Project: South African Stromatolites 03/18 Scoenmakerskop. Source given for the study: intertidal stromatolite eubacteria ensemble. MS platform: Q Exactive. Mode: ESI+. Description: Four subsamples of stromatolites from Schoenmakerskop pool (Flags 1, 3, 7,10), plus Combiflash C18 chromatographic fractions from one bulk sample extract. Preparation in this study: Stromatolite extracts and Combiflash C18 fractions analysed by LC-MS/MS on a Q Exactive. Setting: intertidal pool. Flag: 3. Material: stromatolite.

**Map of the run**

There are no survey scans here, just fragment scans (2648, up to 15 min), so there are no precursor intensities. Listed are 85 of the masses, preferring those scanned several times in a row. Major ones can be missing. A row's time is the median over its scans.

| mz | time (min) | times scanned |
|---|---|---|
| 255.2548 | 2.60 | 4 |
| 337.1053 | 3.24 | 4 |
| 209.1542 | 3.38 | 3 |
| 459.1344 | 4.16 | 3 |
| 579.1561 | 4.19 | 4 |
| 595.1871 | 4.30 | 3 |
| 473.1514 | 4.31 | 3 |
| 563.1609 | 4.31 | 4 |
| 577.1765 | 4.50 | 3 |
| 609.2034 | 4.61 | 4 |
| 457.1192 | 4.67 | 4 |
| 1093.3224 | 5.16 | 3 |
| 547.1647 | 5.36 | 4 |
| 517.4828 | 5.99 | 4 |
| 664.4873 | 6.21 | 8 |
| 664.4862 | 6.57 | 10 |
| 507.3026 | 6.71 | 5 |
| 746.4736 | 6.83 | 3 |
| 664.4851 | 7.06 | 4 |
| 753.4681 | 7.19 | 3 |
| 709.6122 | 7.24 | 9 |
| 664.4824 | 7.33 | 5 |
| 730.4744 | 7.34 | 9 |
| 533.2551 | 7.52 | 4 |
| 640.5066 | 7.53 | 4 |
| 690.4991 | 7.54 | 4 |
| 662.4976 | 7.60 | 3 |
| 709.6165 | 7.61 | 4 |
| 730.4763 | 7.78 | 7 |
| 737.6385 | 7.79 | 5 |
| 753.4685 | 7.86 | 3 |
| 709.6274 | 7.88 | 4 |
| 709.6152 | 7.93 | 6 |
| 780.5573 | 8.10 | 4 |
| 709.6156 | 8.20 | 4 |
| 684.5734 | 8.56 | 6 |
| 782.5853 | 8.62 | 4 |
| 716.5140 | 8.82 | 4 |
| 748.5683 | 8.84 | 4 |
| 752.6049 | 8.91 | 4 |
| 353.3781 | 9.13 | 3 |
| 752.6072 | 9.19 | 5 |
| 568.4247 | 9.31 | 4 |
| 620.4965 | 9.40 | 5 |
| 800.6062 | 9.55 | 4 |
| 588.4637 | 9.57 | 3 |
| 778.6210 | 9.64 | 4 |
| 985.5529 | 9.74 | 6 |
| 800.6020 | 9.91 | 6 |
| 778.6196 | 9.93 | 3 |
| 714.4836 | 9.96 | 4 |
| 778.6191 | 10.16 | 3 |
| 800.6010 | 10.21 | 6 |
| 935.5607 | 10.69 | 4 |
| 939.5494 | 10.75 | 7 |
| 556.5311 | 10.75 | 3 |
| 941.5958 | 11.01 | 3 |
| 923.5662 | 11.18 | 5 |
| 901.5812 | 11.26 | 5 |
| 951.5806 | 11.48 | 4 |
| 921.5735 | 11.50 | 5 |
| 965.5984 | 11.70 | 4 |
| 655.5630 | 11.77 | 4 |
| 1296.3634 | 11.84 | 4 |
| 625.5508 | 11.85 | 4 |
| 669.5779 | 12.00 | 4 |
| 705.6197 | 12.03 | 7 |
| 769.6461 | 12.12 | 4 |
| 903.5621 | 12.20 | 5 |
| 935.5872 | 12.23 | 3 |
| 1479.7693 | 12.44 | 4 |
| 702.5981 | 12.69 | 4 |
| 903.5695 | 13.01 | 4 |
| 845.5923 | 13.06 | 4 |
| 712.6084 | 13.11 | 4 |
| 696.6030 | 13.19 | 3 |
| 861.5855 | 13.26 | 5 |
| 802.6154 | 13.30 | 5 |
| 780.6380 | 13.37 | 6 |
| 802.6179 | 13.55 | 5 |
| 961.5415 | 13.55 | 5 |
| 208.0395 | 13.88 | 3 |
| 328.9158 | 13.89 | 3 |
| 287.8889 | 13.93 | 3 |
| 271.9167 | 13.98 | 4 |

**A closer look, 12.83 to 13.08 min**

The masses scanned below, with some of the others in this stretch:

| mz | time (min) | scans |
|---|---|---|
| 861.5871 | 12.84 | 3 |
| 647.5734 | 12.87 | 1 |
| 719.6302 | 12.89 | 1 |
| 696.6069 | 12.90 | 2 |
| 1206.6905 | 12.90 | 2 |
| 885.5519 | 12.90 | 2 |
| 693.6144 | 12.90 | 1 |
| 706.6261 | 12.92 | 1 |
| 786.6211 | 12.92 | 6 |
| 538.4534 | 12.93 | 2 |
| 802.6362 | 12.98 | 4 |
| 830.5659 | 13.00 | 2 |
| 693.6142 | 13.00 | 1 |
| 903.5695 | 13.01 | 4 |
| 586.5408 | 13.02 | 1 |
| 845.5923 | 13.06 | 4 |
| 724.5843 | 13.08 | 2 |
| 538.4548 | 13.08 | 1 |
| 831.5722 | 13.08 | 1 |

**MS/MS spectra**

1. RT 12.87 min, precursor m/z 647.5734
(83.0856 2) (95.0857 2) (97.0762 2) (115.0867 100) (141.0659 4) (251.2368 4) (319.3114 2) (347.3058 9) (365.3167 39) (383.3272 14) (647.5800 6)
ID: Best ion formula, uncertain: C40H75N2O4+.
Peak formulas, by exact mass: 115.0867 C5H11N2O+ | 347.3058 C22H39N2O+ | 365.3167 C22H41N2O2+ | 383.3272 C22H43N2O3+ | 647.5800 precursor

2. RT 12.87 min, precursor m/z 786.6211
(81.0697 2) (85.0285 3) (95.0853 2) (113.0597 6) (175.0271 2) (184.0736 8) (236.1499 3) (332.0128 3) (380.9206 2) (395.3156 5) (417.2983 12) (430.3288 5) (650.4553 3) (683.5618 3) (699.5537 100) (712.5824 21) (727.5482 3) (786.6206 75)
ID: Best ion formula, uncertain: C46H85NNaO7+. This ion alone may not settle the call.
Peak formulas, by exact mass: 113.0597 C6H9O2+ | 430.3288 C25H45NNaO3+ | 712.5824 C43H79NNaO5+ loss of C3H6O2 | 786.6206 precursor

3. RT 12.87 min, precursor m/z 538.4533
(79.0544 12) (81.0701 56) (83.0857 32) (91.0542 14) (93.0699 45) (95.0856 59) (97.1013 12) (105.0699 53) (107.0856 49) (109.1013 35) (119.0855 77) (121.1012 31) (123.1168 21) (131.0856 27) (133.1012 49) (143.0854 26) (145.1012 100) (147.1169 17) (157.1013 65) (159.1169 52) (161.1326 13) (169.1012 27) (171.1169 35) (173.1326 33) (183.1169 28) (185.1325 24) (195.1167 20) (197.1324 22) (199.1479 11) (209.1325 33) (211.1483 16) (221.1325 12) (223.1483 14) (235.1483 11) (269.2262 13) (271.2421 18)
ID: Small ions: 173.1326 C13H17+, 171.1169 C13H15+, 169.1012 C13H13+, 161.1326 C12H17+, 159.1169 C12H15+, 157.1013 C12H13+, 147.1169 C11H15+, 145.1012 C11H13+, 143.0854 C11H11+, 133.1012 C10H13+, 131.0856 C10H11+, 123.1168 C9H15+, 121.1012 C9H13+, 119.0855 C9H11+, 109.1013 C8H13+, 107.0856 C8H11+, 105.0699 C8H9+, 97.1013 C7H13+, 95.0856 C7H11+, 93.0699 C7H9+, 91.0542 C7H7+, 83.0857 C6H11+, 81.0701 C6H9+, 79.0544 C6H7+. Formula: undetermined. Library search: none.

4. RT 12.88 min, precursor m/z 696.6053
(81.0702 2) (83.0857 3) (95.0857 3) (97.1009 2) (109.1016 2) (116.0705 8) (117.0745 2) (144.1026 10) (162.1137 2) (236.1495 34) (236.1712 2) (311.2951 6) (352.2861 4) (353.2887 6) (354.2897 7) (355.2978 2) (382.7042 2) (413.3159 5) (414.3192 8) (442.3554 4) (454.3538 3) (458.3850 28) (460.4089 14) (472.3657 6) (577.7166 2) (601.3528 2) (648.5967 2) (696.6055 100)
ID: Small ions: 144.1026 C7H14NO2+, 116.0705 C5H10NO2+, 109.1016 C8H13+, 97.1009 C7H13+, 95.0857 C7H11+, 83.0857 C6H11+. Formula: undetermined. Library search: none.

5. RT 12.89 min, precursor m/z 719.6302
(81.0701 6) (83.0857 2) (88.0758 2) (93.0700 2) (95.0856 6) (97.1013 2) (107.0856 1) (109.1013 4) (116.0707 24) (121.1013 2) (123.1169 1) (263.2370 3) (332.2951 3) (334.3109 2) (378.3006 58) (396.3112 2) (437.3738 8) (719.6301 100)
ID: Best ion formula, uncertain: C44H83N2O5+.
Peak formulas, by exact mass: 81.0701 C6H9+ | 83.0857 C6H11+ | 95.0856 C7H11+ | 109.1013 C8H13+ | 116.0707 C5H10NO2+ | 263.2370 C18H31O+ | 332.2951 C22H38NO+ | 334.3109 C22H40NO+ | 378.3006 C23H40NO3+ | 437.3738 C26H49N2O3+ | 719.6301 precursor

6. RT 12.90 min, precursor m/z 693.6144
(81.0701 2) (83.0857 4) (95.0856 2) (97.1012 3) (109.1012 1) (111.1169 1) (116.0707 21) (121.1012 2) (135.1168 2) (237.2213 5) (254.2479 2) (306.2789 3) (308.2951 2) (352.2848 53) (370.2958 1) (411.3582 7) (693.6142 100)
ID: Ion C42H81N2O5+, likely [M+H]+ of C42H80N2O5; structure open. This scan alone may not settle the call.
Structure candidates for C42H80N2O5 [M+H]+, most likely first: 0.12 CCCCCCCCC=CCCCCCCCC(=O)OC(CCCCCCCCCC)CCCCCCCC(=O)NC(CCCN)C(=O)O | 0.05 CCCCCCCCC=CCCCCCCCC(=O)OC(CCCCCCCCCCCCCCCC)CC(=O)NC(CCCN)C(=O)O (in silico) | 0.04 CCCCCCCCCCCCCCCC(CC(=O)NC(CCCN)C(=O)O)OC(=O)CCCCCCCCCC1CC1CCCCCC | 0.79 other
Peak formulas, by exact mass: 83.0857 C6H11+ | 97.1012 C7H13+ | 116.0707 C5H10NO2+ | 237.2213 C16H29O+ | 306.2789 C20H36NO+ | 352.2848 C21H38NO3+ | 411.3582 C24H47N2O3+ | 693.6142 precursor

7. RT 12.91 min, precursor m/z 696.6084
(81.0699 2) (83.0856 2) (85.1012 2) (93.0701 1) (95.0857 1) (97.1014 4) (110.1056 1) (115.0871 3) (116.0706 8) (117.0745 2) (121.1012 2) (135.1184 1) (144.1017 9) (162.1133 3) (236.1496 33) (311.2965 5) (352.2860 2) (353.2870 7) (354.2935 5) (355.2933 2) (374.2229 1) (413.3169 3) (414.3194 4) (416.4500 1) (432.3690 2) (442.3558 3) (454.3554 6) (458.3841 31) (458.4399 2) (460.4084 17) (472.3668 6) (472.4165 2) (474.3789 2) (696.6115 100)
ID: Small ions: 162.1133 C7H16NO3+, 116.0706 C5H10NO2+, 115.0871 C5H11N2O+, 97.1014 C7H13+, 85.1012 C6H13+, 83.0856 C6H11+, 81.0699 C6H9+. Formula: undetermined. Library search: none.

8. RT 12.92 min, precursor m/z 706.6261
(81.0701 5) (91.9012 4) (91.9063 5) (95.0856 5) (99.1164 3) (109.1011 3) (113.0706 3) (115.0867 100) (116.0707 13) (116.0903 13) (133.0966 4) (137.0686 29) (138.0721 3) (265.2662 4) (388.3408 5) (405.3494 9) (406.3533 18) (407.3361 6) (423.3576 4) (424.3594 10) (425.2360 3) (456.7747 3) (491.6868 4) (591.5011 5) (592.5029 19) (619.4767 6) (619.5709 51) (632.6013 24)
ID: Small ions: 116.0707 C5H10NO2+, 115.0867 C5H11N2O+, 95.0856 C7H11+. Formula: undetermined. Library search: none.

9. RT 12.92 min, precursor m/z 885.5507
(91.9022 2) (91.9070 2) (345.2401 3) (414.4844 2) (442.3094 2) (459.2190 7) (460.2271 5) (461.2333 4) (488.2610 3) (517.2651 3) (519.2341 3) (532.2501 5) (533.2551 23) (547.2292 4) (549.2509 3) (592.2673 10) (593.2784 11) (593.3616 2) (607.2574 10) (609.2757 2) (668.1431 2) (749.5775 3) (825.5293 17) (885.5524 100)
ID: Best ion formula, uncertain: C55H73N4O6+. This ion alone may not settle the call.
Peak formulas, by exact mass: 345.2401 C17H33N2O5+ | 460.2271 C32H30NO2+ | 488.2610 C34H34NO2+ | 517.2651 C35H35NO3+• | 519.2341 C29H33N3O6+• | 532.2501 C35H34NO4+ | 533.2551 C33H33N4O3+ | 549.2509 C33H33N4O4+ | 592.2673 C37H38NO6+ | 593.2784 C35H37N4O5+ | 607.2574 C35H35N4O6+ | 609.2757 C35H37N4O6+ | 825.5293 C53H69N4O4+ loss of C2H4O2 | 885.5524 precursor

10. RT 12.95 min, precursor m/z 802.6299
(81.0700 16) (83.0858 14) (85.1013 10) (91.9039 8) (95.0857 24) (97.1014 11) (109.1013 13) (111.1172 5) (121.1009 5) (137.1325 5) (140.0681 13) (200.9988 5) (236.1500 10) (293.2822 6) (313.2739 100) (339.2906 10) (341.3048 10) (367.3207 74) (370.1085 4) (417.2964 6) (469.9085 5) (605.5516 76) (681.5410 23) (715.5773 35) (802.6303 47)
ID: Small ions: 111.1172 C8H15+, 109.1013 C8H13+, 97.1014 C7H13+, 95.0857 C7H11+, 85.1013 C6H13+, 83.0858 C6H11+, 81.0700 C6H9+. Formula: undetermined. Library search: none.

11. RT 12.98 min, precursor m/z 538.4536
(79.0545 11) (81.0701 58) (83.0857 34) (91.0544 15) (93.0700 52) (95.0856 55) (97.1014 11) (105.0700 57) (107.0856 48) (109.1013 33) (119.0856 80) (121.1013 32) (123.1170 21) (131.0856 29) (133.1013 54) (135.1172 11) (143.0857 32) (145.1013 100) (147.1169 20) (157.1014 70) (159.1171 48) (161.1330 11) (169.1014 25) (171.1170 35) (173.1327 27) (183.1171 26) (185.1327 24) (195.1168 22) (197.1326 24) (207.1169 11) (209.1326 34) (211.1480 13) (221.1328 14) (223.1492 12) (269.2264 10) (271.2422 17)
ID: Small ions: 173.1327 C13H17+, 171.1170 C13H15+, 169.1014 C13H13+, 161.1330 C12H17+, 159.1171 C12H15+, 157.1014 C12H13+, 147.1169 C11H15+, 145.1013 C11H13+, 143.0857 C11H11+, 135.1172 C10H15+, 133.1013 C10H13+, 131.0856 C10H11+, 123.1170 C9H15+, 121.1013 C9H13+, 119.0856 C9H11+, 109.1013 C8H13+, 107.0856 C8H11+, 105.0700 C8H9+, 97.1014 C7H13+, 95.0856 C7H11+, 93.0700 C7H9+, 91.0544 C7H7+, 83.0857 C6H11+, 81.0701 C6H9+, 79.0545 C6H7+. Formula: undetermined. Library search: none.

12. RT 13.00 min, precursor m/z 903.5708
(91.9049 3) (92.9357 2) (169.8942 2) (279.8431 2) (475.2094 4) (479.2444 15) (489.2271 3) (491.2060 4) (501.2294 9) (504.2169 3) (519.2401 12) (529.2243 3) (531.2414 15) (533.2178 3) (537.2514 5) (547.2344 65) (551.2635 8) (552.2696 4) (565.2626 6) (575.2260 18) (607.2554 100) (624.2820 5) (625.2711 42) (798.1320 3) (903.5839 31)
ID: Ion C55H75N4O7+, likely [M+H]+ of C55H74N4O7; structure open. Class: Tetrapyrroles and derivatives. This scan alone may not settle the call.
Structure candidates for C55H74N4O7 [M+H]+, most likely first: 0.21 C=Cc1c(C)c2cc3nc(c4c5nc(cc6[nH]c(cc1[nH]2)c(C)c6CC)C(C)=C5C(=O)OC4(O)C(=O)OC)C(CCC(=O)OCC=C(C)CCCC(C)CCCC(C)CCCC(C)C)C3C | 0.07 C=Cc1c(C)c2cc3nc(c4c5[nH]c(cc6nc(cc1[nH]2)C(CO)=C6CC)c(C)c5C(=O)C4(O)C(=O)OC)C(CCC(=O)OCC=C(C)CCCC(C)CCCC(C)CCCC(C)C)C3C (in silico) | 0.72 other
Peak formulas, by exact mass: 537.2514 C32H33N4O4+ | 547.2344 C33H31N4O4+ | 575.2260 C34H31N4O5+ | 607.2554 C35H35N4O6+

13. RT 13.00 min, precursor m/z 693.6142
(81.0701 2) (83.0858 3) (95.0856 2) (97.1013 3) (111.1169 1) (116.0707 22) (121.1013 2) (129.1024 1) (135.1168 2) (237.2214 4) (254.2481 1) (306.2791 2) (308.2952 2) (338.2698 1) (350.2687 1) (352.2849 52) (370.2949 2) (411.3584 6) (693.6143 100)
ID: Ion C42H81N2O5+, likely [M+H]+ of C42H80N2O5; structure open. This scan alone may not settle the call.
Structure candidates for C42H80N2O5 [M+H]+, most likely first: 0.12 CCCCCCCCC=CCCCCCCCC(=O)OC(CCCCCCCCCC)CCCCCCCC(=O)NC(CCCN)C(=O)O | 0.05 CCCCCCCCC=CCCCCCCCC(=O)OC(CCCCCCCCCCCCCCCC)CC(=O)NC(CCCN)C(=O)O (in silico) | 0.04 CCCCCCCCCCCCCCCC(CC(=O)NC(CCCN)C(=O)O)OC(=O)CCCCCCCCCC1CC1CCCCCC | 0.79 other
Peak formulas, by exact mass: 83.0858 C6H11+ | 97.1013 C7H13+ | 116.0707 C5H10NO2+ | 121.1013 C9H13+ | 237.2214 C16H29O+ | 306.2791 C20H36NO+ | 352.2849 C21H38NO3+ | 411.3584 C24H47N2O3+ | 693.6143 precursor

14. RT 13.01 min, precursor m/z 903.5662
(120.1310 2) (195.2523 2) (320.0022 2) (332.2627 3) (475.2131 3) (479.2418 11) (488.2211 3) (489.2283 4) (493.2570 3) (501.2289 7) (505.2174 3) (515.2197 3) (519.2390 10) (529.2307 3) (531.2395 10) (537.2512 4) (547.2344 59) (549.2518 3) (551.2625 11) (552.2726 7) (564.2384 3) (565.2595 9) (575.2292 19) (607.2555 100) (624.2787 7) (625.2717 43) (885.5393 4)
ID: Ion C55H75N4O7+, likely [M+H]+ of C55H74N4O7; structure open.
Structure candidates for C55H74N4O7 [M+H]+, most likely first: 0.29 C=Cc1c(C)c2cc3nc(c4c5nc(cc6[nH]c(cc1[nH]2)c(C)c6CC)C(C)=C5C(=O)OC4(O)C(=O)OC)C(CCC(=O)OCC=C(C)CCCC(C)CCCC(C)CCCC(C)C)C3C | 0.09 C=Cc1c(C)c2cc3nc(c4c5[nH]c(cc6nc(cc1[nH]2)C(CO)=C6CC)c(C)c5C(=O)C4(O)C(=O)OC)C(CCC(=O)OCC=C(C)CCCC(C)CCCC(C)CCCC(C)C)C3C (in silico) | 0.62 other
Peak formulas, by exact mass: 547.2344 C33H31N4O4+ | 565.2595 C36H37O6+ | 575.2292 C34H31N4O5+ | 607.2555 C35H35N4O6+

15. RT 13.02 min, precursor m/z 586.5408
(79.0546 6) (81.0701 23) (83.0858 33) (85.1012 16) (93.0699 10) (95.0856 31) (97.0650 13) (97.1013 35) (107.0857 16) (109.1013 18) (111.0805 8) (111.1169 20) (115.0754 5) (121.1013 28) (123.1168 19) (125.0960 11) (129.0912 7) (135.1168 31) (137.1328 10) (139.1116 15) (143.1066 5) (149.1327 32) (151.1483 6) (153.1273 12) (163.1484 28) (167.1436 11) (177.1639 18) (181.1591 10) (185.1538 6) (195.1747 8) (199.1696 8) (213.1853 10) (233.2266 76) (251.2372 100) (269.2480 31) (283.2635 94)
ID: Ion C35H72NO5+, likely [M+NH4]+ of C35H68O5; structure open.
Peak formulas, by exact mass: 79.0546 C6H7+ | 81.0701 C6H9+ | 83.0858 C6H11+ | 85.1012 C6H13+ | 93.0699 C7H9+ | 95.0856 C7H11+ | 97.0650 C6H9O+ | 97.1013 C7H13+ | 107.0857 C8H11+ | 109.1013 C8H13+ | 111.0805 C7H11O+ | 111.1169 C8H15+ | 115.0754 C6H11O2+ | 121.1013 C9H13+ | 123.1168 C9H15+ | 125.0960 C8H13O+ | 129.0912 C7H13O2+ | 135.1168 C10H15+ | 137.1328 C10H17+ | 139.1116 C9H15O+ | 143.1066 C8H15O2+ | 149.1327 C11H17+ | 151.1483 C11H19+ | 153.1273 C10H17O+ | 163.1484 C12H19+ | 167.1436 C11H19O+ | 177.1639 C13H21+ | 181.1591 C12H21O+ | 185.1538 C11H21O2+ | 195.1747 C13H23O+ | 199.1696 C12H23O2+ | 213.1853 C13H25O2+ | 233.2266 C17H29+ | 251.2372 C17H31O+ | 269.2480 C17H33O2+ | 283.2635 C18H35O2+

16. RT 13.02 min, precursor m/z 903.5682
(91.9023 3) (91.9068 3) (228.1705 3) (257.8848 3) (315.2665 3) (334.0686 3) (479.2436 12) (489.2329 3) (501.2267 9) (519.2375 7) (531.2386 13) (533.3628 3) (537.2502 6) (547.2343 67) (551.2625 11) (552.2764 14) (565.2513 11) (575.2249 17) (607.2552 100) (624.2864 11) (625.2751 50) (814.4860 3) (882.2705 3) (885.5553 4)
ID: Ion C55H75N4O7+, likely [M+H]+ of C55H74N4O7; structure open.
Structure candidates for C55H74N4O7 [M+H]+, most likely first: 0.29 C=Cc1c(C)c2cc3nc(c4c5nc(cc6[nH]c(cc1[nH]2)c(C)c6CC)C(C)=C5C(=O)OC4(O)C(=O)OC)C(CCC(=O)OCC=C(C)CCCC(C)CCCC(C)CCCC(C)C)C3C | 0.09 C=Cc1c(C)c2cc3nc(c4c5[nH]c(cc6nc(cc1[nH]2)C(CO)=C6CC)c(C)c5C(=O)C4(O)C(=O)OC)C(CCC(=O)OCC=C(C)CCCC(C)CCCC(C)CCCC(C)C)C3C (in silico) | 0.62 other
Peak formulas, by exact mass: 537.2502 C32H33N4O4+ | 547.2343 C33H31N4O4+ | 552.2764 C35H38NO5+ | 607.2552 C35H35N4O6+ | 624.2864 C37H40N2O7+• | 625.2751 C36H39N3O7+• | 885.5553 C55H73N4O6+ loss of H2O

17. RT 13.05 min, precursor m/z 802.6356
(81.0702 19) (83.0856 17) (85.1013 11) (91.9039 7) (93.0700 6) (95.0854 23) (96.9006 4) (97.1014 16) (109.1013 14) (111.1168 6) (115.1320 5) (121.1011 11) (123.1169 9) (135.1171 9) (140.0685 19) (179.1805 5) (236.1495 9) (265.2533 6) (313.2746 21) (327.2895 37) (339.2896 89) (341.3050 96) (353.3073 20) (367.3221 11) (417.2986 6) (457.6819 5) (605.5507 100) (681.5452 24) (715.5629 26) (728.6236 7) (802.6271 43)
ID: Small ions: 135.1171 C10H15+, 123.1169 C9H15+, 121.1011 C9H13+, 111.1168 C8H15+, 109.1013 C8H13+, 97.1014 C7H13+, 95.0854 C7H11+, 93.0700 C7H9+, 85.1013 C6H13+, 83.0856 C6H11+, 81.0702 C6H9+. Formula: undetermined. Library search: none.

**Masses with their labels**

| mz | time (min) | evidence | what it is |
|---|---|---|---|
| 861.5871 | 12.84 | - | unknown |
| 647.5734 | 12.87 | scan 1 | tentatively C40H75N2O4+ |
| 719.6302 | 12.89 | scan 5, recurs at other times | tentatively C44H83N2O5+ (perhaps background, or a peak's tail) |
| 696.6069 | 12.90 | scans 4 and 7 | unknown |
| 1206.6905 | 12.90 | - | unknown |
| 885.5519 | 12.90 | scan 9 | tentatively C55H73N4O6+ |
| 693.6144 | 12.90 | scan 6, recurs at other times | probably C42H80N2O5 [M+H]+ (perhaps background, or a peak's tail) |
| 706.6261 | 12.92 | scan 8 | unknown |
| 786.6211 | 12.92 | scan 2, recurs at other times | tentatively C46H85NNaO7+ (perhaps background, or a peak's tail) |
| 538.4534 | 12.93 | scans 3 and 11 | unknown |
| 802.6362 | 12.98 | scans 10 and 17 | unknown |
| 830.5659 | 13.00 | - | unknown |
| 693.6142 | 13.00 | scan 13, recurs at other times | probably C42H80N2O5 [M+H]+ (perhaps background, or a peak's tail) |
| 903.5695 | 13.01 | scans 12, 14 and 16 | probably C55H74N4O7 [M+H]+ |
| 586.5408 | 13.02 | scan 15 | probably C35H68O5 [M+NH4]+ |
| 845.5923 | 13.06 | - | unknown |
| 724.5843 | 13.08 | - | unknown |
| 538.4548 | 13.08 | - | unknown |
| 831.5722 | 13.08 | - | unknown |